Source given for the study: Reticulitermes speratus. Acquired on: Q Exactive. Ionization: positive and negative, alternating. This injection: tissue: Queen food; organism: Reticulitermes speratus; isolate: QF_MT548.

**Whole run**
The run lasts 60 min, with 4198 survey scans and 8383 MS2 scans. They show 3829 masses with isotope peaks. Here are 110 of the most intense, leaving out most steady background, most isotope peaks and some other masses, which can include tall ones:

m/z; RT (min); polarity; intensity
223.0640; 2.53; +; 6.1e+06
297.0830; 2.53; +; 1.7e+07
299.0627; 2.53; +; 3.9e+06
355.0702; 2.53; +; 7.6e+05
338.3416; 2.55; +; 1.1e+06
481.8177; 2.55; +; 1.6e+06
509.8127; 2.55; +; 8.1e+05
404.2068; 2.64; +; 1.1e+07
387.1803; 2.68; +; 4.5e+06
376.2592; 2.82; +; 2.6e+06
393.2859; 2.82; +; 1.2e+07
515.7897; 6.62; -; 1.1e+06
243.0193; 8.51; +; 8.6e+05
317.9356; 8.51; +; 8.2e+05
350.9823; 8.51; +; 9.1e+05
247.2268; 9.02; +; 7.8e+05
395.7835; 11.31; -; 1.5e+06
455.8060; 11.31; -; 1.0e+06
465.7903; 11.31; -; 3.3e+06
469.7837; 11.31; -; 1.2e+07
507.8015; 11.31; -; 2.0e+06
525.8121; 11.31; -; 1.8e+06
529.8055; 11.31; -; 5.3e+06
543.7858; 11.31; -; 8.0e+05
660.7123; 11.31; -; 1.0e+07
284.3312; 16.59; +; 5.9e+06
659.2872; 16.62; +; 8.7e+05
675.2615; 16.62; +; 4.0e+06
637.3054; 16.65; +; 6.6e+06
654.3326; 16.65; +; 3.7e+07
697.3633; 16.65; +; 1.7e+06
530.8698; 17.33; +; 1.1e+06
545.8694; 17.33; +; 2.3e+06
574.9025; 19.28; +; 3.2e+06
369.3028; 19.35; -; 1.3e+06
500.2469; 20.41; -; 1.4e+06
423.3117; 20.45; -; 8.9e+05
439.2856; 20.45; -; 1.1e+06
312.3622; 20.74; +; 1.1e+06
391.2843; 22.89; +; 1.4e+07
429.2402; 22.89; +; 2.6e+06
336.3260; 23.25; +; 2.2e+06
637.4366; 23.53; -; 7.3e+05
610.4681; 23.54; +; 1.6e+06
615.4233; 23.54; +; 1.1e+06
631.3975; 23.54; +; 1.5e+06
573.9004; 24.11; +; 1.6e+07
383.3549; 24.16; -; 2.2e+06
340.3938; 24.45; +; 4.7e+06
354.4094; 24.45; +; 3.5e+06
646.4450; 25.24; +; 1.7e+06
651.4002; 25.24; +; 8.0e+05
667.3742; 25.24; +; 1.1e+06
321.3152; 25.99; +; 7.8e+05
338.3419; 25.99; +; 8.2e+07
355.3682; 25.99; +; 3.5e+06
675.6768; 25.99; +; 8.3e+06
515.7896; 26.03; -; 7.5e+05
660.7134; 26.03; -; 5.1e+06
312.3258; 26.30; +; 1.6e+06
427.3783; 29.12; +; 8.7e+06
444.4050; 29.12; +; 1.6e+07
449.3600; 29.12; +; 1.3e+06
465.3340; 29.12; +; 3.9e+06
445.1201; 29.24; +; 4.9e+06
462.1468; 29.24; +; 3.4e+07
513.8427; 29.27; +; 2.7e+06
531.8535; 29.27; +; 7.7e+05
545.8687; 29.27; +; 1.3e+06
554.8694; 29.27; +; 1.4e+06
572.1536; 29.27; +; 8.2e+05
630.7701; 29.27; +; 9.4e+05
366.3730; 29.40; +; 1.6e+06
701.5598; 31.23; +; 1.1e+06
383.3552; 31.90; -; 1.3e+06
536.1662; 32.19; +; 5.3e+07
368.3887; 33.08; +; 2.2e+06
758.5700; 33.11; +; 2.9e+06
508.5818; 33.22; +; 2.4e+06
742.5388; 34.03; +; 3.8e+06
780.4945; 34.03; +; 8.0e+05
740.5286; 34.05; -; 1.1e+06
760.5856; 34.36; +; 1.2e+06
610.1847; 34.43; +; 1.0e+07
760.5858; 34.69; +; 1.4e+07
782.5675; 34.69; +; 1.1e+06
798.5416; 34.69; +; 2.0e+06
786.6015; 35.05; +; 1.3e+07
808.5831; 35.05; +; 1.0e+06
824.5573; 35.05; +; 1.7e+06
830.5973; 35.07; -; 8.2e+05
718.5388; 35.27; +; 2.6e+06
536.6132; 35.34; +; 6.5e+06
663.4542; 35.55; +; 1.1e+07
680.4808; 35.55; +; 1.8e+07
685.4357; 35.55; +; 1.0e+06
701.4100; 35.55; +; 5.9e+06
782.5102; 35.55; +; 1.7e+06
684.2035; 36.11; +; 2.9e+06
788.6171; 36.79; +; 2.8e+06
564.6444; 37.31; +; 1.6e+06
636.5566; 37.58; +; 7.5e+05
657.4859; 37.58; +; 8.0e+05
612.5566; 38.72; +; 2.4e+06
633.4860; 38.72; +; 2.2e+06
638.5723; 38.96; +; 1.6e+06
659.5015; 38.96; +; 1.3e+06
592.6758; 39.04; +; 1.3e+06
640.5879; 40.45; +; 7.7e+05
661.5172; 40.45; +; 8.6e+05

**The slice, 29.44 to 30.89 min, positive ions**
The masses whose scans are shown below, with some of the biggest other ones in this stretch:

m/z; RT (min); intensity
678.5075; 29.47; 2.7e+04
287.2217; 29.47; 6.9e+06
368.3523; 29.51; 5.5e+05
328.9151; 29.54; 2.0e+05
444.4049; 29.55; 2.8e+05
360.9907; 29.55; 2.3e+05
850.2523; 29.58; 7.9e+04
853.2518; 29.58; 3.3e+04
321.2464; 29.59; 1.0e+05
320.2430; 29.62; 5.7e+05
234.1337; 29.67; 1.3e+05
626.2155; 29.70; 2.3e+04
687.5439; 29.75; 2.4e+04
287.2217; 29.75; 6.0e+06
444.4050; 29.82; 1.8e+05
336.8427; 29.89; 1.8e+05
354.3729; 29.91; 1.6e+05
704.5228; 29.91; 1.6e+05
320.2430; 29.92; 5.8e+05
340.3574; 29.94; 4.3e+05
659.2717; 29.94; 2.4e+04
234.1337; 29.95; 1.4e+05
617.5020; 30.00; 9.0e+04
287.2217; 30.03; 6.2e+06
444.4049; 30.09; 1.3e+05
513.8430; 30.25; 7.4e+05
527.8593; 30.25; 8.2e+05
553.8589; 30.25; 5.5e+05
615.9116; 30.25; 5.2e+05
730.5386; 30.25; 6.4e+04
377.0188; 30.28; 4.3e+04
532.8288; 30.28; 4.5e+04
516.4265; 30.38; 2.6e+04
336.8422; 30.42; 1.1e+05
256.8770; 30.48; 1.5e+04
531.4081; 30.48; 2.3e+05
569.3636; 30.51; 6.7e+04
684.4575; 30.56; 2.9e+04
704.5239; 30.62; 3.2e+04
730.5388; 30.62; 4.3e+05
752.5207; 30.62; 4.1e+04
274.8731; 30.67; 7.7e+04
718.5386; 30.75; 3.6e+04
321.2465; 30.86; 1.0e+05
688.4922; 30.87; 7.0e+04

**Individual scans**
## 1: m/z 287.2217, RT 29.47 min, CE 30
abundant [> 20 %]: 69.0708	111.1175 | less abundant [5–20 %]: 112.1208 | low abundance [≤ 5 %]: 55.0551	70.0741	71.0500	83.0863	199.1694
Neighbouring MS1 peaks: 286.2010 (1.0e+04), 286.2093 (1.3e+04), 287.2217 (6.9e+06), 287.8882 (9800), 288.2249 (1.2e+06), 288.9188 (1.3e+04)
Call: Best structure, with high confidence: 2,2,4-Trimethyl-1,3-pentadienol diisobutyrate, CC(C)C(=O)OCC(C)(C)C(OC(=O)C(C)C)C(C)C (C16H30O4, [M+H]+). Likely class: Carboxylic acids and derivatives.
Assigned peaks:
69.0708 C5H9+
111.1175 C8H15+ (loss of C8H16O4)
Candidates for C16H30O4 [M+H]+, with the chance of each:
2,2,4-Trimethyl-1,3-pentadienol diisobutyrate, CC(C)C(=O)OCC(C)(C)C(OC(=O)C(C)C)C(C)C: 0.93
none of these: 0.07

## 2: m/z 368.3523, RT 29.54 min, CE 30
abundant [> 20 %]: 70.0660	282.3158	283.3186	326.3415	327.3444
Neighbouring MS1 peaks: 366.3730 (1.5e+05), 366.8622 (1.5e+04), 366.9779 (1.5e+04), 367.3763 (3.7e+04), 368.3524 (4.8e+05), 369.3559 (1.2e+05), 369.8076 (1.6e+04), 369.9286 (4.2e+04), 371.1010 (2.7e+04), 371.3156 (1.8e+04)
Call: The ion is C23H46NO2+.
Assigned peaks:
70.0660 C4H8N+
282.3158 C19H40N+ (loss of C4H6O2)

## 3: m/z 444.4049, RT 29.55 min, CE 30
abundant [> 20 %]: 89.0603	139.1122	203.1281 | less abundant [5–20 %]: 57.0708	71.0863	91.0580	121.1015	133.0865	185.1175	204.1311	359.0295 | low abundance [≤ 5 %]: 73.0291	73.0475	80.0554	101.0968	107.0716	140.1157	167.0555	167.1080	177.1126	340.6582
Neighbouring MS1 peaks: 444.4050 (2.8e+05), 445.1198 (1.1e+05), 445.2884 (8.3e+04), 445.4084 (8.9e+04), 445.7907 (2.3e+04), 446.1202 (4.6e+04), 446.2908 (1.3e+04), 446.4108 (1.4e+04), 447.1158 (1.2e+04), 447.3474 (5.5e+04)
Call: Ion C26H54NO4+, likely [M+NH4]+ of C26H50O4; structure open. Likely class: Fatty Acyls.
Assigned peaks:
57.0708 C4H9+
71.0863 C5H11+
121.1015 C9H13+
139.1122 C9H15O+
185.1175 C10H17O3+
203.1281 C10H19O4+
Candidates for C26H50O4 [M+NH4]+, with the chance of each:
Dioctyl sebacate, CCCCCCCCOC(=O)CCCCCCCCC(=O)OCCCCCCCC: 0.25
bis (2ethylhexyl) sebacate, CCCCC(CC)COC(=O)CCCCCCCCC(=O)OCC(CC)CCCC: 0.11
bis(6-methylheptyl) decanedioate, CC(C)CCCCCOC(=O)CCCCCCCCC(=O)OCCCCCC(C)C: 0.07
none of these: 0.57

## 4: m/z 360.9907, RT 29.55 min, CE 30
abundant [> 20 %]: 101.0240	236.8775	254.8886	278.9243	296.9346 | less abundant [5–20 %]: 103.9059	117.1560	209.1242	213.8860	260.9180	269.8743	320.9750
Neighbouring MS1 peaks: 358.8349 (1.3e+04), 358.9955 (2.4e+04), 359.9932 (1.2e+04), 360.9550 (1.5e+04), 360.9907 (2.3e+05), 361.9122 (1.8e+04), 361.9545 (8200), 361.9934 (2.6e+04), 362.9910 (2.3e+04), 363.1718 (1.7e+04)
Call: Reads as inorganic or metal-containing ion.

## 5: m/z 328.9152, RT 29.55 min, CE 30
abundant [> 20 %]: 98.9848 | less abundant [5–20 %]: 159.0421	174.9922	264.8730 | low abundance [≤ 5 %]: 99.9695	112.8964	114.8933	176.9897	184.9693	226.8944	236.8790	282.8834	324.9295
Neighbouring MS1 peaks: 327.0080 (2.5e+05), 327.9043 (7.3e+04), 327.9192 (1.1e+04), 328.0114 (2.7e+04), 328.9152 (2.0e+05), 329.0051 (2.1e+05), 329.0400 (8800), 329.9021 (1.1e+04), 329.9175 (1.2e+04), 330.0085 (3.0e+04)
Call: Reads as inorganic or metal-containing ion. The spectrum may be mixed.

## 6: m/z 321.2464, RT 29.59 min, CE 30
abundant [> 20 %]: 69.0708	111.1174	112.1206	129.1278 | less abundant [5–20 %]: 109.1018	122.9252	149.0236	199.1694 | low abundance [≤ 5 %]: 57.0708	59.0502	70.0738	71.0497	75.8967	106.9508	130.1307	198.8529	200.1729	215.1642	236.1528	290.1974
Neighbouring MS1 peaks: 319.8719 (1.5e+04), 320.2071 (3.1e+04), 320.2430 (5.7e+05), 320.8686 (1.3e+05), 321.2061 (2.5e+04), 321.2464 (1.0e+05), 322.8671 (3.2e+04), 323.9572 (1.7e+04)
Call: Ion C16H34NO5+, likely [M+NH4]+ of C16H30O5; structure open. What was isolated is the M+1 isotope of that ion. The spectrum may be mixed.

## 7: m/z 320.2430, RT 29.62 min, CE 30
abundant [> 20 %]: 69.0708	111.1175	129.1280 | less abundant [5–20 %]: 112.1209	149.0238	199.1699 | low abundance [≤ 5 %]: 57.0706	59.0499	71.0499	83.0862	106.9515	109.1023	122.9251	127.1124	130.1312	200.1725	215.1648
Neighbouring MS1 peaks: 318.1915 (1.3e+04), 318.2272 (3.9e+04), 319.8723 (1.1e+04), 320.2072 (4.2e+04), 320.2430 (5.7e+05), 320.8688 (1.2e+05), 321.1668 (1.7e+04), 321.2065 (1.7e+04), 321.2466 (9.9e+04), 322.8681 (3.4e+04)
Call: Ion C16H34NO5+, likely [M+NH4]+ of C16H30O5; structure open.
Assigned peaks:
69.0708 C5H9+
109.1023 C8H13+
111.1175 C8H15+
129.1280 C8H17O+ (loss of C8H17NO4)
199.1699 C12H23O2+ (loss of C4H11NO3)

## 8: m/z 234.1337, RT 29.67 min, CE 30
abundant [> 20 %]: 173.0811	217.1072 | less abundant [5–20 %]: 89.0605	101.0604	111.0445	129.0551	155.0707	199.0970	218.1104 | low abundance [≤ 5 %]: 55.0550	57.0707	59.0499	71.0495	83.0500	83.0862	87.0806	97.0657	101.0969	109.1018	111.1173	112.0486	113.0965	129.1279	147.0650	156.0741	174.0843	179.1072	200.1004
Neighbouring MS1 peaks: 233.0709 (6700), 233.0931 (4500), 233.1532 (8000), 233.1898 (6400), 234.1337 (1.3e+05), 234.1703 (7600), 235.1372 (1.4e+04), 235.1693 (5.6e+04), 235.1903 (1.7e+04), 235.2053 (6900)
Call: The ion is C10H20NO5+.
Assigned peaks:
89.0605 C4H9O2+ (loss of C6H11NO3)
101.0604 C5H9O2+ (loss of C5H11NO3)
111.0445 C6H7O2+
129.0551 C6H9O3+ (loss of C4H11NO2)
155.0707 C8H11O3+
173.0811 C8H13O4+ (loss of C2H7NO)
199.0970 C10H15O4+ (loss of H2O + NH3)
217.1072 C10H17O5+ (loss of NH3)

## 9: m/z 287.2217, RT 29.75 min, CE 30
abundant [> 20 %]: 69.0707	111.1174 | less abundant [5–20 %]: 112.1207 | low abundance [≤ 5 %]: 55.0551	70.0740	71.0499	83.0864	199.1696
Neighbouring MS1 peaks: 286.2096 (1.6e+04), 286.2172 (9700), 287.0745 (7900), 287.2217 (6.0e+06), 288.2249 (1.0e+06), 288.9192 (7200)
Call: Best structure, with high confidence: 2,2,4-Trimethyl-1,3-pentadienol diisobutyrate, CC(C)C(=O)OCC(C)(C)C(OC(=O)C(C)C)C(C)C (C16H30O4, [M+H]+). Likely class: Carboxylic acids and derivatives.
Assigned peaks:
69.0707 C5H9+
111.1174 C8H15+ (loss of C8H16O4)
Candidates for C16H30O4 [M+H]+, with the chance of each:
2,2,4-Trimethyl-1,3-pentadienol diisobutyrate, CC(C)C(=O)OCC(C)(C)C(OC(=O)C(C)C)C(C)C: 0.93
none of these: 0.07

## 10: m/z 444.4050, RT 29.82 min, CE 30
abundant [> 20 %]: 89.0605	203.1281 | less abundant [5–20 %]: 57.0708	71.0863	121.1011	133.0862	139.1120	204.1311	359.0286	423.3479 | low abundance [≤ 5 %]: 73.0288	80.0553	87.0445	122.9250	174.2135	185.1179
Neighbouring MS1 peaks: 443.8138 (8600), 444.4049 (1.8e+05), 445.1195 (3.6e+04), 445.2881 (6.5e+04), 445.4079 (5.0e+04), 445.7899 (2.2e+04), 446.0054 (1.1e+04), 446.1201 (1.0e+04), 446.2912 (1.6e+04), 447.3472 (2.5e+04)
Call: Ion C26H54NO4+, likely [M+NH4]+ of C26H50O4; structure open. Likely class: Fatty Acyls.
Assigned peaks:
57.0708 C4H9+
71.0863 C5H11+
73.0288 C3H5O2+
121.1011 C9H13+
139.1120 C9H15O+
203.1281 C10H19O4+
Candidates for C26H50O4 [M+NH4]+, with the chance of each:
Dioctyl sebacate, CCCCCCCCOC(=O)CCCCCCCCC(=O)OCCCCCCCC: 0.25
bis (2ethylhexyl) sebacate, CCCCC(CC)COC(=O)CCCCCCCCC(=O)OCC(CC)CCCC: 0.11
bis(6-methylheptyl) decanedioate, CC(C)CCCCCOC(=O)CCCCCCCCC(=O)OCCCCCC(C)C: 0.07
none of these: 0.57

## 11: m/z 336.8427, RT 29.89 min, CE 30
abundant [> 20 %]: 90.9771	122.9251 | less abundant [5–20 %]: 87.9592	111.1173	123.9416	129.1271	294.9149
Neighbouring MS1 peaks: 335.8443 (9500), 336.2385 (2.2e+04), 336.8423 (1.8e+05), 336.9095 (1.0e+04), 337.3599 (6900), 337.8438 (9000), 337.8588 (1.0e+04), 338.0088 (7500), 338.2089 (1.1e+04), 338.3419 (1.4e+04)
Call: Reads as inorganic or metal-containing ion.

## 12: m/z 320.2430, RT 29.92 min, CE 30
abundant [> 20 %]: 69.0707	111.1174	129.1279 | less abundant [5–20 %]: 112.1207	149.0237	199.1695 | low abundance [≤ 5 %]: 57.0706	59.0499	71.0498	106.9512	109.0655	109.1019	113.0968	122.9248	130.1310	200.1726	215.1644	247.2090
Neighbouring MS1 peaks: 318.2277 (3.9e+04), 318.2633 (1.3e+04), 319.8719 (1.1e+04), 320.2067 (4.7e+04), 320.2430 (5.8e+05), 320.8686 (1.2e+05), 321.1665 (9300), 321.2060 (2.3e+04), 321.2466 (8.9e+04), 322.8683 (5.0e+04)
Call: Ion C16H34NO5+, likely [M+NH4]+ of C16H30O5; structure open.
Assigned peaks:
69.0707 C5H9+
111.1174 C8H15+
129.1279 C8H17O+ (loss of C8H17NO4)
199.1695 C12H23O2+ (loss of C4H11NO3)

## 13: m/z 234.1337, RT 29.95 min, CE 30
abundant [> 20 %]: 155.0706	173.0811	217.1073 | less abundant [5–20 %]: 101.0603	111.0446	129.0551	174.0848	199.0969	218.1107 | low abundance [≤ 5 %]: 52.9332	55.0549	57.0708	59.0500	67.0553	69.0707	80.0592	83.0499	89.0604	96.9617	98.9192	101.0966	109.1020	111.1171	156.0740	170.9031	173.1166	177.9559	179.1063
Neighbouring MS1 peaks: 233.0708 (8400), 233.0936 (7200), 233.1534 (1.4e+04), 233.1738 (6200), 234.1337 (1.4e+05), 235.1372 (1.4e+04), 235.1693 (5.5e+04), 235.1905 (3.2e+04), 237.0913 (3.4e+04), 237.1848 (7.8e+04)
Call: The ion is C10H20NO5+.
Assigned peaks:
89.0604 C4H9O2+ (loss of C6H11NO3)
101.0603 C5H9O2+ (loss of C5H11NO3)
111.0446 C6H7O2+
129.0551 C6H9O3+ (loss of C4H11NO2)
155.0706 C8H11O3+
173.0811 C8H13O4+ (loss of C2H7NO)
199.0969 C10H15O4+ (loss of H2O + NH3)
217.1073 C10H17O5+ (loss of NH3)

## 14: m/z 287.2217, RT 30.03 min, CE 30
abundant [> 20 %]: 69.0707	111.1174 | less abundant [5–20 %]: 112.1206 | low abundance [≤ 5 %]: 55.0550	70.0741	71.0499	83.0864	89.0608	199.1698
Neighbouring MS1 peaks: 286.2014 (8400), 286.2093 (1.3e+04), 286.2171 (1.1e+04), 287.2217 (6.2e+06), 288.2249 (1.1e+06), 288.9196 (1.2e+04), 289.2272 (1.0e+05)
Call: Level 2: 2,2,4-Trimethyl-1,3-pentadienol diisobutyrate | C16H30O4 | [M+H]+ | CC(C)C(=O)OCC(C)(C)C(OC(=O)C(C)C)C(C)C. Class: Carboxylic acids and derivatives.
Assigned peaks:
55.0550 C4H7+
69.0707 C5H9+
71.0499 C4H7O+ from *C(=O)C(C)C
111.1174 C8H15+ (loss of C8H16O4)

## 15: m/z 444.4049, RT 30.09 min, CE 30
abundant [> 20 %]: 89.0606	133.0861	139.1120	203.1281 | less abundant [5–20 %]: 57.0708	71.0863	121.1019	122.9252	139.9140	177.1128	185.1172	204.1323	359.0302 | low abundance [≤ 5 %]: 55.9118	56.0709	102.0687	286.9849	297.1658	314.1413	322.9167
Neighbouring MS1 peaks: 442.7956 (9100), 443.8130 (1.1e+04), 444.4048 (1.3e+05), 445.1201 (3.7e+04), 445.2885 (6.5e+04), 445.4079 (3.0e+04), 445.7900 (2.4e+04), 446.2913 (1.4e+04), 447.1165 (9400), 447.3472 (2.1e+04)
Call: Ion C26H54NO4+, likely [M+NH4]+ of C26H50O4; structure open. Likely class: Fatty Acyls.
Assigned peaks:
57.0708 C4H9+
71.0863 C5H11+
121.1019 C9H13+
139.1120 C9H15O+
185.1172 C10H17O3+
203.1281 C10H19O4+
Candidates for C26H50O4 [M+NH4]+, with the chance of each:
Dioctyl sebacate, CCCCCCCCOC(=O)CCCCCCCCC(=O)OCCCCCCCC: 0.25
bis (2ethylhexyl) sebacate, CCCCC(CC)COC(=O)CCCCCCCCC(=O)OCC(CC)CCCC: 0.11
bis(6-methylheptyl) decanedioate, CC(C)CCCCCOC(=O)CCCCCCCCC(=O)OCCCCCC(C)C: 0.07
none of these: 0.57

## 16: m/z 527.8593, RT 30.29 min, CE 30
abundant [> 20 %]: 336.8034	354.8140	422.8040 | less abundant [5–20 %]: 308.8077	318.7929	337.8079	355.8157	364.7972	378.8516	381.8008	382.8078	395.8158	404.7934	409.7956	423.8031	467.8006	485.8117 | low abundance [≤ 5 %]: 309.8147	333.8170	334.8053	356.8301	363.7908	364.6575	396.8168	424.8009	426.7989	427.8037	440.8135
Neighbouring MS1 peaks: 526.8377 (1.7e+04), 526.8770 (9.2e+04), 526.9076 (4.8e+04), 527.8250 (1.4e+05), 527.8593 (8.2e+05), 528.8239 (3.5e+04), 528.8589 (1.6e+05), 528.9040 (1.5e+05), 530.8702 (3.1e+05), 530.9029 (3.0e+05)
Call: Reads as inorganic or metal-containing ion.

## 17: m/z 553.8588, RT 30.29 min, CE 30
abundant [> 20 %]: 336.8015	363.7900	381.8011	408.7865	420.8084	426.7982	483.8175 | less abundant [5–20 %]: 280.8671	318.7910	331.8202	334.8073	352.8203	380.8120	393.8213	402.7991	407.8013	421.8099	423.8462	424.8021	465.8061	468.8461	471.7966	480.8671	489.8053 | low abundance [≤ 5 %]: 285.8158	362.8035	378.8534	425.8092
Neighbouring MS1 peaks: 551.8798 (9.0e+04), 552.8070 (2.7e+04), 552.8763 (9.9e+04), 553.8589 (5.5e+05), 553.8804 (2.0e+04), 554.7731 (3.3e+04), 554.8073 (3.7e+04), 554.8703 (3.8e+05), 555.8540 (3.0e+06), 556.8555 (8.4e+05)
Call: Reads as inorganic or metal-containing ion.

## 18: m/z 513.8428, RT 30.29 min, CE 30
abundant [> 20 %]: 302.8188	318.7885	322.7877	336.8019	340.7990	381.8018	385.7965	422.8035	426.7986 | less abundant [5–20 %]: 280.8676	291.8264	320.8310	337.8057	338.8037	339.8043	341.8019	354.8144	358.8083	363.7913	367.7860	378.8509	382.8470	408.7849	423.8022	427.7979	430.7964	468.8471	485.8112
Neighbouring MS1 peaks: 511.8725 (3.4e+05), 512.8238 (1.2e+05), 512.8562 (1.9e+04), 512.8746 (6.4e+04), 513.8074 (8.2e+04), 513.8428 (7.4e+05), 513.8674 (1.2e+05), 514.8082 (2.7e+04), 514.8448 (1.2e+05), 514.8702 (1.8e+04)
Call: Reads as inorganic or metal-containing ion.

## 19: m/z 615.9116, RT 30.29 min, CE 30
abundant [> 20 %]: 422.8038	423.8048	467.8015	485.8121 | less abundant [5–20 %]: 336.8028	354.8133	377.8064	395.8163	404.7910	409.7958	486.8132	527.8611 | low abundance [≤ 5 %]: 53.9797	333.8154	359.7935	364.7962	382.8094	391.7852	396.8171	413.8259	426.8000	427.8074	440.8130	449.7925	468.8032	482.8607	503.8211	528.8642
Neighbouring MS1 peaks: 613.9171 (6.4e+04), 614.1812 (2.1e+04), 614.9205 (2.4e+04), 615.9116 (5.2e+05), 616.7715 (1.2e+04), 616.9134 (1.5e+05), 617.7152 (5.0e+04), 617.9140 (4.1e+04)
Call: Reads as inorganic or metal-containing ion.

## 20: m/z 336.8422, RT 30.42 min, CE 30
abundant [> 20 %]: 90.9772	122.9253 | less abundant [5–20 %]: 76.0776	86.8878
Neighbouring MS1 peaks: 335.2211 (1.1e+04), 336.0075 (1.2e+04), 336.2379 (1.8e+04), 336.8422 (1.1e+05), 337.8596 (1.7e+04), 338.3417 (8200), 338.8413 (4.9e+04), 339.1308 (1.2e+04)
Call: Reads as inorganic or metal-containing ion.

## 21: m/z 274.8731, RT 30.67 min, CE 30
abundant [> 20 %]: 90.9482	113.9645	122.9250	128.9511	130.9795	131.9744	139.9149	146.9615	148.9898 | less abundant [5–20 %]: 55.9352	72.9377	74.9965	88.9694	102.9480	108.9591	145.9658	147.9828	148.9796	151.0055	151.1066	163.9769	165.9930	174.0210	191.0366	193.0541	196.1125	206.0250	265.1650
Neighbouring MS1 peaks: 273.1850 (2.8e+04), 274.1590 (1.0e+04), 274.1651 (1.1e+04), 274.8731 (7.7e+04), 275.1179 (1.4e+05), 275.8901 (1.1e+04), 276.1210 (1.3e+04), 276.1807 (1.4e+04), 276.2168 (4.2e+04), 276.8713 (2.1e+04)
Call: Reads as inorganic or metal-containing ion. The spectrum may be mixed.

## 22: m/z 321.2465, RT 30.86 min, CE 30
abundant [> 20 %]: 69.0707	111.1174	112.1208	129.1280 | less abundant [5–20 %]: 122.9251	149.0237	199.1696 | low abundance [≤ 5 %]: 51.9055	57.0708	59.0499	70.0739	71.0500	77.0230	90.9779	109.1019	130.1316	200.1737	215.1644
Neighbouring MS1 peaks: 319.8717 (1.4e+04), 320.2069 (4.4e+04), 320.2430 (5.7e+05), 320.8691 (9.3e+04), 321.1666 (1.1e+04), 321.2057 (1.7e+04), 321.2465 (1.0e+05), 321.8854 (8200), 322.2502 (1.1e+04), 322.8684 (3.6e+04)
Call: Ion C16H34NO5+, likely [M+NH4]+ of C16H30O5; structure open. What was isolated is the M+1 isotope of that ion. The spectrum may be mixed.

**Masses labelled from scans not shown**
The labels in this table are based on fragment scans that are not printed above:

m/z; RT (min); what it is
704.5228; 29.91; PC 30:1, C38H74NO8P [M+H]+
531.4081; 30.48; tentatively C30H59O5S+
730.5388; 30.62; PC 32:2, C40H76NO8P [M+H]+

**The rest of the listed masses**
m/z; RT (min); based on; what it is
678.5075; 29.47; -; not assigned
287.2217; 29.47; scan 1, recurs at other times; 2,2,4-Trimethyl-1,3-pentadienol diisobutyrate, C16H30O4 [M+H]+, usually a lab contaminant (perhaps background, or a peak's tail)
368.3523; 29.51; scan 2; C23H46NO2+
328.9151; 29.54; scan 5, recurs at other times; probably an inorganic or metal-containing ion (perhaps background, or a peak's tail)
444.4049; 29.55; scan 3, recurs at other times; probably C26H50O4 [M+NH4]+ (perhaps background, or a peak's tail)
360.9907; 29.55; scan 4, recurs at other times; probably an inorganic or metal-containing ion (perhaps background, or a peak's tail)
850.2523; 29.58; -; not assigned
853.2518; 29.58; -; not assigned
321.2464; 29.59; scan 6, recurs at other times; perhaps an isotope peak of C16H34NO5+ (perhaps background, or a peak's tail)
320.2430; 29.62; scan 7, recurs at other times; probably C16H30O5 [M+NH4]+ (perhaps background, or a peak's tail)
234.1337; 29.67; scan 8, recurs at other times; C10H20NO5+ (perhaps background, or a peak's tail)
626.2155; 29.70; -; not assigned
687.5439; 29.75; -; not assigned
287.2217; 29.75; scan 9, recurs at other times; 2,2,4-Trimethyl-1,3-pentadienol diisobutyrate, C16H30O4 [M+H]+, usually a lab contaminant (perhaps background, or a peak's tail)
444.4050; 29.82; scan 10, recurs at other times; probably C26H50O4 [M+NH4]+ (perhaps background, or a peak's tail)
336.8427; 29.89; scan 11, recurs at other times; probably an inorganic or metal-containing ion (perhaps background, or a peak's tail)
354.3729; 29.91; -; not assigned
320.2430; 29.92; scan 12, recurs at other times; probably C16H30O5 [M+NH4]+ (perhaps background, or a peak's tail)
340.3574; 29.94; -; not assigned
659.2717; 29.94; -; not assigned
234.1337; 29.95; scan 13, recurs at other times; C10H20NO5+ (perhaps background, or a peak's tail)
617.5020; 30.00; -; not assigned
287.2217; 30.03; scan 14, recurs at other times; putatively 2,2,4-Trimethyl-1,3-pentadienol diisobutyrate, C16H30O4 [M+H]+, usually a lab contaminant (perhaps background, or a peak's tail)
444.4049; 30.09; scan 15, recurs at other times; probably C26H50O4 [M+NH4]+ (perhaps background, or a peak's tail)
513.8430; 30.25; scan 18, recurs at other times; probably an inorganic or metal-containing ion (perhaps background, or a peak's tail)
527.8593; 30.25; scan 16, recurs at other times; probably an inorganic or metal-containing ion (perhaps background, or a peak's tail)
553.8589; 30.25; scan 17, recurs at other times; probably an inorganic or metal-containing ion (perhaps background, or a peak's tail)
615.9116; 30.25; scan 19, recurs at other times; probably an inorganic or metal-containing ion (perhaps background, or a peak's tail)
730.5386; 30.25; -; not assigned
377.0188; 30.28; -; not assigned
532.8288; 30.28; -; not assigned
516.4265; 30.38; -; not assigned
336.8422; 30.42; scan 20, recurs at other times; probably an inorganic or metal-containing ion (perhaps background, or a peak's tail)
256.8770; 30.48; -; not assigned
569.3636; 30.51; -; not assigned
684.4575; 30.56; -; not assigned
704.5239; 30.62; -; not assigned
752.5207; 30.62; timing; probably [M+Na]+ of the molecule that gives 730.5388 (PC 32:2)
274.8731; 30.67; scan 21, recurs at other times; probably an inorganic or metal-containing ion (perhaps background, or a peak's tail)
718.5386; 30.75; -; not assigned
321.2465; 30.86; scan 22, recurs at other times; perhaps an isotope peak of C16H34NO5+ (perhaps background, or a peak's tail)
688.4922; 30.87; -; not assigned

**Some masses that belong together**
- At 30.62 min, 2 masses probably come from one molecule, PC 32:2 (C40H76NO8P): 730.5388 [M+H]+ and 752.5207 [M+Na]+.